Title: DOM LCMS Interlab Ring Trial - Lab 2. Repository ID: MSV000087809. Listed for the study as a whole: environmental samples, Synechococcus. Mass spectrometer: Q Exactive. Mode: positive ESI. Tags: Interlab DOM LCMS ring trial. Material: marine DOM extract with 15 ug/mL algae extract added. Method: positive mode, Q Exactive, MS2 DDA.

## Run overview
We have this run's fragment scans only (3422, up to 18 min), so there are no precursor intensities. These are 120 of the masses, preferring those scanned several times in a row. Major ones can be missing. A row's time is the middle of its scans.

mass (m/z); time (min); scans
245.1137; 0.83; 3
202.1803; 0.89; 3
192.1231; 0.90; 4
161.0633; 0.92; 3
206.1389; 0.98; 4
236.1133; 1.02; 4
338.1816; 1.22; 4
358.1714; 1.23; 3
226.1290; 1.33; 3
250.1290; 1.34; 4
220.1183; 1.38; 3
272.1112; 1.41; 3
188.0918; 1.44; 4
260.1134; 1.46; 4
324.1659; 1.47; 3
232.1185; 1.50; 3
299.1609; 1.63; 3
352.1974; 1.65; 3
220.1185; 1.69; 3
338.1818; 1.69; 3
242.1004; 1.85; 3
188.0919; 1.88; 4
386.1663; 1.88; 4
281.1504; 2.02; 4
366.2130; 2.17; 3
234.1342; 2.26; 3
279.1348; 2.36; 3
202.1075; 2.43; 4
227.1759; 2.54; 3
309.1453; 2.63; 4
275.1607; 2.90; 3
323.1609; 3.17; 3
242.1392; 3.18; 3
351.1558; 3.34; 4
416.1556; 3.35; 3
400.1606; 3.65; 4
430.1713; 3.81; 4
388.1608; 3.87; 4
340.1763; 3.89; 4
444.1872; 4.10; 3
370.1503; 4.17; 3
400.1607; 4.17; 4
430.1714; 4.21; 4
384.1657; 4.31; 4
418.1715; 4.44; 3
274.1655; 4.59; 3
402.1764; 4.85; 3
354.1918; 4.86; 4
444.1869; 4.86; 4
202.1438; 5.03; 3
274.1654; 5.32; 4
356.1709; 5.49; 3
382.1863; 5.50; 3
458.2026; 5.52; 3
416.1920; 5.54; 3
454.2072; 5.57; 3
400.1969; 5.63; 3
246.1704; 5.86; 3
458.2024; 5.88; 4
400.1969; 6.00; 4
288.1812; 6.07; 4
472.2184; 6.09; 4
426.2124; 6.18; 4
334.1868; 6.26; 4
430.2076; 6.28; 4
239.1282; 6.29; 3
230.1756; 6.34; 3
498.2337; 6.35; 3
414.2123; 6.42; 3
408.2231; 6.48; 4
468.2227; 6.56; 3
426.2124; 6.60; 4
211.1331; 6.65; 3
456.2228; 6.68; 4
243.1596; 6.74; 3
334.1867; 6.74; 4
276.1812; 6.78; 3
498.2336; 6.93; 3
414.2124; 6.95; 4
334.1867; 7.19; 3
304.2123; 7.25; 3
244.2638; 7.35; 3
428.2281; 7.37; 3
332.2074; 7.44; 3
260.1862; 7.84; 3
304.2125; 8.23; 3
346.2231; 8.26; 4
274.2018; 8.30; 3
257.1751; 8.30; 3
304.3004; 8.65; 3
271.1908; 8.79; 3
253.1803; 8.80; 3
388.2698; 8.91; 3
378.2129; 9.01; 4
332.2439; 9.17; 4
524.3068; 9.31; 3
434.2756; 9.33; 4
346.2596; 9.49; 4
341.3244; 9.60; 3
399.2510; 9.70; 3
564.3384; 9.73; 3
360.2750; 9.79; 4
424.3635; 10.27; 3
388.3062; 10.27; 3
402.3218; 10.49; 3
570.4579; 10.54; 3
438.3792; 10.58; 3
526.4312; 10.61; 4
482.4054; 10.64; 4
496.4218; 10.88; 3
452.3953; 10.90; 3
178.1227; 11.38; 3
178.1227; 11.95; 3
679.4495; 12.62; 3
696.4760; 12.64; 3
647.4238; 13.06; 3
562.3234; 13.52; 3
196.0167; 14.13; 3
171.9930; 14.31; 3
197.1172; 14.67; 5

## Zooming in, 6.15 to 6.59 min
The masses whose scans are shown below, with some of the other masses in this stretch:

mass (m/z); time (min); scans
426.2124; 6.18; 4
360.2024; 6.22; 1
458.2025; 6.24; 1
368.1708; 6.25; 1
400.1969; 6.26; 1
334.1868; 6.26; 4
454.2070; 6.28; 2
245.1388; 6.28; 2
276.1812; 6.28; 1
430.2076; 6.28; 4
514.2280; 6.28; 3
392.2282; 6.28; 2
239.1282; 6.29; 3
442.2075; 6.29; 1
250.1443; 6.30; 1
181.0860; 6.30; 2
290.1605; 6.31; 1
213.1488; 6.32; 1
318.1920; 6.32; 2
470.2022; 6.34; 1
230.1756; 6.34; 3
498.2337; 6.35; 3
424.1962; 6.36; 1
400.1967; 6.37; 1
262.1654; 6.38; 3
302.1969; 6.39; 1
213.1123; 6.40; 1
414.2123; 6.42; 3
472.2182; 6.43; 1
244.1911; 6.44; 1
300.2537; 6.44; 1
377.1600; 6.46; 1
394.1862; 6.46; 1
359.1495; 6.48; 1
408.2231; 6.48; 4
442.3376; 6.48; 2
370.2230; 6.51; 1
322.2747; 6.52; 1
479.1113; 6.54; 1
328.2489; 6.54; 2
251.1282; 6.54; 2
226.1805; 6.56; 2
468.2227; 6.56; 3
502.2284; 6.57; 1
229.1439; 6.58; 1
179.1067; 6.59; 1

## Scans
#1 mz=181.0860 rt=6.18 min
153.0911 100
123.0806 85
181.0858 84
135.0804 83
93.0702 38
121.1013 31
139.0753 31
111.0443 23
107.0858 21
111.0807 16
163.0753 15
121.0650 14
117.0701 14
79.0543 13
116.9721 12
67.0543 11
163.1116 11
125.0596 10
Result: Ion formula C10H13O3+; adduct and structure open.

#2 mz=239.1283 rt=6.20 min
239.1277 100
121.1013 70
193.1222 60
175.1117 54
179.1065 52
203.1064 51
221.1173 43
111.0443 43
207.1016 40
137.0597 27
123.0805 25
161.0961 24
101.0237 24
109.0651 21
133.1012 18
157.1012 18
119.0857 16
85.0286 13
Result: Ion formula C13H19O4+; adduct and structure open.

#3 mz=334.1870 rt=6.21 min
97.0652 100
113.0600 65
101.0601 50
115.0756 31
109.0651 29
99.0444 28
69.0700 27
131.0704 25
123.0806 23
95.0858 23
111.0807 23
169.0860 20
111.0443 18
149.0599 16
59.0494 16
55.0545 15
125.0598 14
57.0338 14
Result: Fragment formulas: 113.0600 C6H9O2+, 101.0601 C5H9O2+, 97.0652 C6H9O+. Likely formula C15H24O7 ([M+NH4]+, ion C15H28NO7+).
Candidates for C15H24O7 [M+NH4]+, with the chance of each: CC1(C)OCC(C2OC(C)(C)OC2C2OC(C)(C)OC2=O)O1, p=0.11; other, p=0.89

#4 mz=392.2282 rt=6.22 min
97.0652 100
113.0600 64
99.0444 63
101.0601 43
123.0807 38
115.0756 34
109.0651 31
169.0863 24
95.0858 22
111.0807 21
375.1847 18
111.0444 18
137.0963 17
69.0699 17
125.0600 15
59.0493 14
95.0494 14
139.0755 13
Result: Likely formula C18H30O8 ([M+NH4]+, ion C18H34NO8+).
Candidates for C18H30O8 [M+NH4]+, with the chance of each: CC(OCC1CO1)C(OCC1CO1)C(OCC1CO1)C(C)OCC1CO1, p=0.07; C(OCC(COCC1CO1)C(COCC1CO1)COCC1CO1)C1CO1, p=0.04; other, p=0.89

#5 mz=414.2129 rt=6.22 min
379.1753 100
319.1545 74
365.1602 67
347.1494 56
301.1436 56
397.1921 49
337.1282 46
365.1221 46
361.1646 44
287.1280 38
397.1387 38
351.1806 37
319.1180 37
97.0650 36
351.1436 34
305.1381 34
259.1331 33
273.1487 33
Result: Fragment formulas: 379.1753 C20H27O7+, 365.1602 C19H25O7+, 347.1494 C19H23O6+, 319.1545 C18H23O5+. Likely formula C20H28O8 ([M+NH4]+, ion C20H32NO8+).

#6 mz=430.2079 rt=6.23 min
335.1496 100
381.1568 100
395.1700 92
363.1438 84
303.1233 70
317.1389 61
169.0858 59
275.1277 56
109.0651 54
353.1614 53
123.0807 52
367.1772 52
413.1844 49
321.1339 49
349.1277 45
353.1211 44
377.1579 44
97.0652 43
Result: Assigned ions: 395.1700 C20H27O8+, 363.1438 C19H23O7+, 335.1496 C18H23O6+, 317.1389 C18H21O5+, 303.1233 C17H19O5+, 169.0858 C9H13O3+. Likely formula C20H28O9 ([M+NH4]+, ion C20H32NO9+).

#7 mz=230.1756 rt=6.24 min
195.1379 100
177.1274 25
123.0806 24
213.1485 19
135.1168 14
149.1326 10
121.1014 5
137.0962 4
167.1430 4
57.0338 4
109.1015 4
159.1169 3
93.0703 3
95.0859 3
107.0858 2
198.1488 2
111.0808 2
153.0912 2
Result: Likely formula C12H20O3 ([M+NH4]+, ion C12H24NO3+).

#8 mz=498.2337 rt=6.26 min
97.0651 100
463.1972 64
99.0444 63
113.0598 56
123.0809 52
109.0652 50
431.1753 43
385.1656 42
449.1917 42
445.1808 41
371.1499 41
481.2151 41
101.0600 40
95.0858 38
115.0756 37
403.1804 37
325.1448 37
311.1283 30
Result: Fragment formulas: 463.1972 C24H31O9+, 99.0444 C5H7O2+, 97.0651 C6H9O+. Ion formula C24H36NO10+; adduct and structure open.

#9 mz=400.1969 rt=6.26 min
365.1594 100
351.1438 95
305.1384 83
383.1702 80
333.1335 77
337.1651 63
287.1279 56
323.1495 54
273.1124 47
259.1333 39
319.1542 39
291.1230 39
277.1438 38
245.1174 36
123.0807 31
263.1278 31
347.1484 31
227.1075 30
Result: Likely formula C19H26O8 ([M+NH4]+, ion C19H30NO8+).

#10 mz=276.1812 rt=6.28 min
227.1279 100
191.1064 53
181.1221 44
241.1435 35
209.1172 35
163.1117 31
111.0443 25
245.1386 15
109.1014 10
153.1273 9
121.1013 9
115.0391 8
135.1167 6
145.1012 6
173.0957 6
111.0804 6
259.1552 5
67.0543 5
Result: Ion formula C13H26NO5+; adduct and structure open.

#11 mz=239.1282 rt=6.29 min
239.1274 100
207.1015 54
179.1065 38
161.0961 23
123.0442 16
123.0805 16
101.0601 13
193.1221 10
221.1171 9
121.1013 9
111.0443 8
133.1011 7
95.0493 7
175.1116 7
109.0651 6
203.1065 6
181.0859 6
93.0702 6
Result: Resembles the [M+H]+ spectrum of Methyl jasmonate (CCC=CCC1C(=O)CCC1CC(=O)OC, m/z 225.1485); the precursor differs by +O -H2. That gives C13H18O4 ([M+H]+). The formula is firmer than the structure.

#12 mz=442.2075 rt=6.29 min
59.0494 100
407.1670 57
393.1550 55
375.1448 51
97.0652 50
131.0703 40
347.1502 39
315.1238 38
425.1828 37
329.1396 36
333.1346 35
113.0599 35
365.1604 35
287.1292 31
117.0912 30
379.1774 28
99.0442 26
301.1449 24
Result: Likely formula C21H28O9 ([M+NH4]+, ion C21H32NO9+).

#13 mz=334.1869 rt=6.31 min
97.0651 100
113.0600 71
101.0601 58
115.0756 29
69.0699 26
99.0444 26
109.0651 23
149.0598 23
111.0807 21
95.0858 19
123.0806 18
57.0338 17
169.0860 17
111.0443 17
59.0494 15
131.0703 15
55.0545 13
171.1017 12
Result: Likely formula C15H24O7 ([M+NH4]+, ion C15H28NO7+).
Candidates for C15H24O7 [M+NH4]+, with the chance of each: CC1(C)OCC(C2OC(C)(C)OC2C2OC(C)(C)OC2=O)O1, p=0.11; other, p=0.89

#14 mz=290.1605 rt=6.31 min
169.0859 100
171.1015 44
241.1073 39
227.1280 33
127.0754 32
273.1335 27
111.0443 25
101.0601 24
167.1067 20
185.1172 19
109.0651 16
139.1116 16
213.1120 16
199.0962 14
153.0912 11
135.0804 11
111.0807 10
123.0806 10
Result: Ion formula C13H24NO6+; adduct and structure open.

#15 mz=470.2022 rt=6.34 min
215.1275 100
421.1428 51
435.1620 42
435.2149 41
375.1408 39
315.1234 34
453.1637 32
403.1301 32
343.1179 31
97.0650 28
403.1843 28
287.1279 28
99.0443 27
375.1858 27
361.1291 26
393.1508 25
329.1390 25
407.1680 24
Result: Assigned product ions: 361.1291 C19H21O7+, 343.1179 C19H19O6+, 287.1279 C17H19O4+, 215.1275 C11H19O4+, 99.0443 C5H7O2+, 97.0650 C6H9O+. Ion formula C22H32NO10+; adduct and structure open.

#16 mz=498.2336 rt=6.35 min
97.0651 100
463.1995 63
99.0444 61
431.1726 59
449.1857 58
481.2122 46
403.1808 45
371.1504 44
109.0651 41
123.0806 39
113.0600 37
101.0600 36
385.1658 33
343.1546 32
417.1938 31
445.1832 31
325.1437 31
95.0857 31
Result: Fragment formulas: 99.0444 C5H7O2+, 97.0651 C6H9O+. Likely formula C24H32O10 ([M+NH4]+, ion C24H36NO10+).

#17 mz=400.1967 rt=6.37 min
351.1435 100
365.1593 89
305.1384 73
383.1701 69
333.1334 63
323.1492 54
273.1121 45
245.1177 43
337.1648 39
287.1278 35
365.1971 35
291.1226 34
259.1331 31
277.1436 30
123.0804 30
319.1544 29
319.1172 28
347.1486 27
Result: Likely formula C19H26O8 ([M+NH4]+, ion C19H30NO8+).

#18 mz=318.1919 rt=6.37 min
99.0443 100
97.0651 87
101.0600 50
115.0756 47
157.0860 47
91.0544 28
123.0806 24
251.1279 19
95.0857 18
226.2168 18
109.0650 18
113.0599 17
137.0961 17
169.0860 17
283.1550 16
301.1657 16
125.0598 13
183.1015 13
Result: Ion formula C15H28NO6+; adduct and structure open.

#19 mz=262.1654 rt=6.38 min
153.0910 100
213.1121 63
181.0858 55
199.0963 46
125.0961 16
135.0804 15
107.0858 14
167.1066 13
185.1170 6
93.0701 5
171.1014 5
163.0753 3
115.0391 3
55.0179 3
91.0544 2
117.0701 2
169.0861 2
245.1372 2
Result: Fragment formulas: 213.1121 C11H17O4+, 153.0910 C9H13O2+. Likely formula C12H20O5 ([M+NH4]+, ion C12H24NO5+).
Candidates for C12H20O5 [M+NH4]+, with the chance of each: dimethyl 4-oxodecanedioate, COC(=O)CCCCCC(=O)CCC(=O)OC, p=0.42; dimethyl 5-oxodecanedioate, COC(=O)CCCCC(=O)CCCC(=O)OC, p=0.04; other, p=0.54

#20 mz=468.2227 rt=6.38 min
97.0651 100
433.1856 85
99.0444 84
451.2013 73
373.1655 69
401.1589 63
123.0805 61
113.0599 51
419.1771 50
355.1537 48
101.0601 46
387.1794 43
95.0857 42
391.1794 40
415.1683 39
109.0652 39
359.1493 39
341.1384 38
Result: Likely formula C23H30O9 ([M+NH4]+, ion C23H34NO9+).

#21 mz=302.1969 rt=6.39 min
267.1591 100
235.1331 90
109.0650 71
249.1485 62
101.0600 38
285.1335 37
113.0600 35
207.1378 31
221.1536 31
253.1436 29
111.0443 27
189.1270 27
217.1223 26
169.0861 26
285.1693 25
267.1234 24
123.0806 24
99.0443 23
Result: Ion formula C15H28NO5+; adduct and structure open.

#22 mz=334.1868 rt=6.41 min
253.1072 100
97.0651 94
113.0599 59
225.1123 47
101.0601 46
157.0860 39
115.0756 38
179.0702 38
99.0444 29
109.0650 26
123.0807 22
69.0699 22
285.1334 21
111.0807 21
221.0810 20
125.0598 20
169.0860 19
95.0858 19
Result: Ion formula probably C15H28NO7+.

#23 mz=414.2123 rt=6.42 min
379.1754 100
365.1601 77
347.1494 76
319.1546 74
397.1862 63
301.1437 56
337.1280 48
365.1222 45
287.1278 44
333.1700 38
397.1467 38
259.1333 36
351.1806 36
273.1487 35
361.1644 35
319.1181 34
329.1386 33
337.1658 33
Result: Fragments: 379.1754 C20H27O7+, 365.1601 C19H25O7+. Likely formula C20H28O8 ([M+NH4]+, ion C20H32NO8+).

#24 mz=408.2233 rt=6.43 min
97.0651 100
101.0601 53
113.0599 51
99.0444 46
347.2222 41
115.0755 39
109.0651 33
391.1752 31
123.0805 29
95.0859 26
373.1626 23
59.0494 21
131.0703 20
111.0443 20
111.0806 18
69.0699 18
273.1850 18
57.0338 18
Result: Likely formula C18H30O9 ([M+NH4]+, ion C18H34NO9+).

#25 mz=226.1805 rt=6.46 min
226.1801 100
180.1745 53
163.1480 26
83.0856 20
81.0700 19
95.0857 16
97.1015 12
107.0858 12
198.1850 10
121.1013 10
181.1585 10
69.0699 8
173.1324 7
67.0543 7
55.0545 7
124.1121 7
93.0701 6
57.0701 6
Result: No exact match. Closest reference: FA 13:1;O2 ([M+H-H2O]+ 227.1642), shifted by -0.9840 (+HN -O). That gives C13H24NO2+. Most simply O replaced by NH (such as acid to amide), position undetermined. The scaffold is a hypothesis.

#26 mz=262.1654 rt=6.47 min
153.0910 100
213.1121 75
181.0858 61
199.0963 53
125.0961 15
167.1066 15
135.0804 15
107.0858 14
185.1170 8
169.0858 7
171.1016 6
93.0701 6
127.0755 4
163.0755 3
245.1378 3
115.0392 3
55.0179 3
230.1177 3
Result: Fragments: 213.1121 C11H17O4+, 199.0963 C10H15O4+, 181.0858 C10H13O3+, 153.0910 C9H13O2+. Likely formula C12H20O5 ([M+NH4]+, ion C12H24NO5+).
Candidates for C12H20O5 [M+NH4]+, with the chance of each: dimethyl 4-oxodecanedioate, COC(=O)CCCCCC(=O)CCC(=O)OC, p=0.42; dimethyl 5-oxodecanedioate, COC(=O)CCCCC(=O)CCCC(=O)OC, p=0.04; other, p=0.54

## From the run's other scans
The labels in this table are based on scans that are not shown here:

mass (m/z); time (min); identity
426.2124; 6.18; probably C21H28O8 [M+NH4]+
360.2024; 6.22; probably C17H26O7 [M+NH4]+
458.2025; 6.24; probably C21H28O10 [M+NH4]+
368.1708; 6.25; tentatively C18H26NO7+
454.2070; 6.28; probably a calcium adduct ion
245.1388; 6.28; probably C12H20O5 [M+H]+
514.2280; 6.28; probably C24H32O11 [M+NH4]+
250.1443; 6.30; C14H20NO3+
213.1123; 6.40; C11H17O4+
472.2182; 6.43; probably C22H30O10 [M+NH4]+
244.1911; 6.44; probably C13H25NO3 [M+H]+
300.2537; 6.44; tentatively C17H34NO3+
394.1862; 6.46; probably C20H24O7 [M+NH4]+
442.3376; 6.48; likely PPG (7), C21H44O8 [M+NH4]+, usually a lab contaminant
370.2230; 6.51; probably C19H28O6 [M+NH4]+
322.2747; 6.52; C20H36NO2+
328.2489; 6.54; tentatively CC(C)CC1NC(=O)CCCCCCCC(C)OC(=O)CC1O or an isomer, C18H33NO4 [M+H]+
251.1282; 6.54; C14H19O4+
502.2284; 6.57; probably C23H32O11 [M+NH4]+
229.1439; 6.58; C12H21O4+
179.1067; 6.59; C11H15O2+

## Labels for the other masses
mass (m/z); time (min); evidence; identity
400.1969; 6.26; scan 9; probably C19H26O8 [M+NH4]+
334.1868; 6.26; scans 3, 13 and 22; probably C15H24O7 [M+NH4]+
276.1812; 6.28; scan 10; C13H26NO5+
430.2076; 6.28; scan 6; probably C20H28O9 [M+NH4]+
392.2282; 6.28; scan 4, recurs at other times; probably C18H30O8 [M+NH4]+ (perhaps background, or a peak's tail)
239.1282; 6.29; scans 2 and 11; probably C13H18O4 [M+H]+
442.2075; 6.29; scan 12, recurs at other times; probably C21H28O9 [M+NH4]+ (perhaps background, or a peak's tail)
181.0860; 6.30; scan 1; C10H13O3+
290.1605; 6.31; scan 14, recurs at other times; C13H24NO6+ (perhaps background, or a peak's tail)
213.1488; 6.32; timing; probably [M+H]+ of the molecule that gives 230.1756 (C12H20O3)
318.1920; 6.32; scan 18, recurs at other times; C15H28NO6+ (perhaps background, or a peak's tail)
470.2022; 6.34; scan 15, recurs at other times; C22H32NO10+ (perhaps background, or a peak's tail)
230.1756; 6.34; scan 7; probably C12H20O3 [M+NH4]+
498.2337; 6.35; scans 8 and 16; probably C24H32O10 [M+NH4]+
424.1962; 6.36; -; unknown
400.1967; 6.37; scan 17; probably C19H26O8 [M+NH4]+
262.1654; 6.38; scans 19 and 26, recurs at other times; probably C12H20O5 [M+NH4]+ (perhaps background, or a peak's tail)
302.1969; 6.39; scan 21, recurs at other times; C15H28NO5+ (perhaps background, or a peak's tail)
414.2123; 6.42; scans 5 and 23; probably C20H28O8 [M+NH4]+
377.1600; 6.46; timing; probably [M+H]+ of the molecule that gives 394.1862 (C20H24O7)
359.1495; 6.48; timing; probably [M+H-H2O]+ of the molecule that gives 394.1862 (C20H24O7)
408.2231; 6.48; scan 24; probably C18H30O9 [M+NH4]+
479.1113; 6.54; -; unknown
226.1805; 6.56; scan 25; C13H24NO2+
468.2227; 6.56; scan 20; probably C23H30O9 [M+NH4]+

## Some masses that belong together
- At 6.34 min, 2 masses probably come from one molecule, C12H20O3: 230.1756 [M+NH4]+ and 213.1488 [M+H]+.
- At 6.46 min, 3 masses probably come from one molecule, C20H24O7: 394.1862 [M+NH4]+, 377.1600 [M+H]+ and 359.1495 [M+H-H2O]+.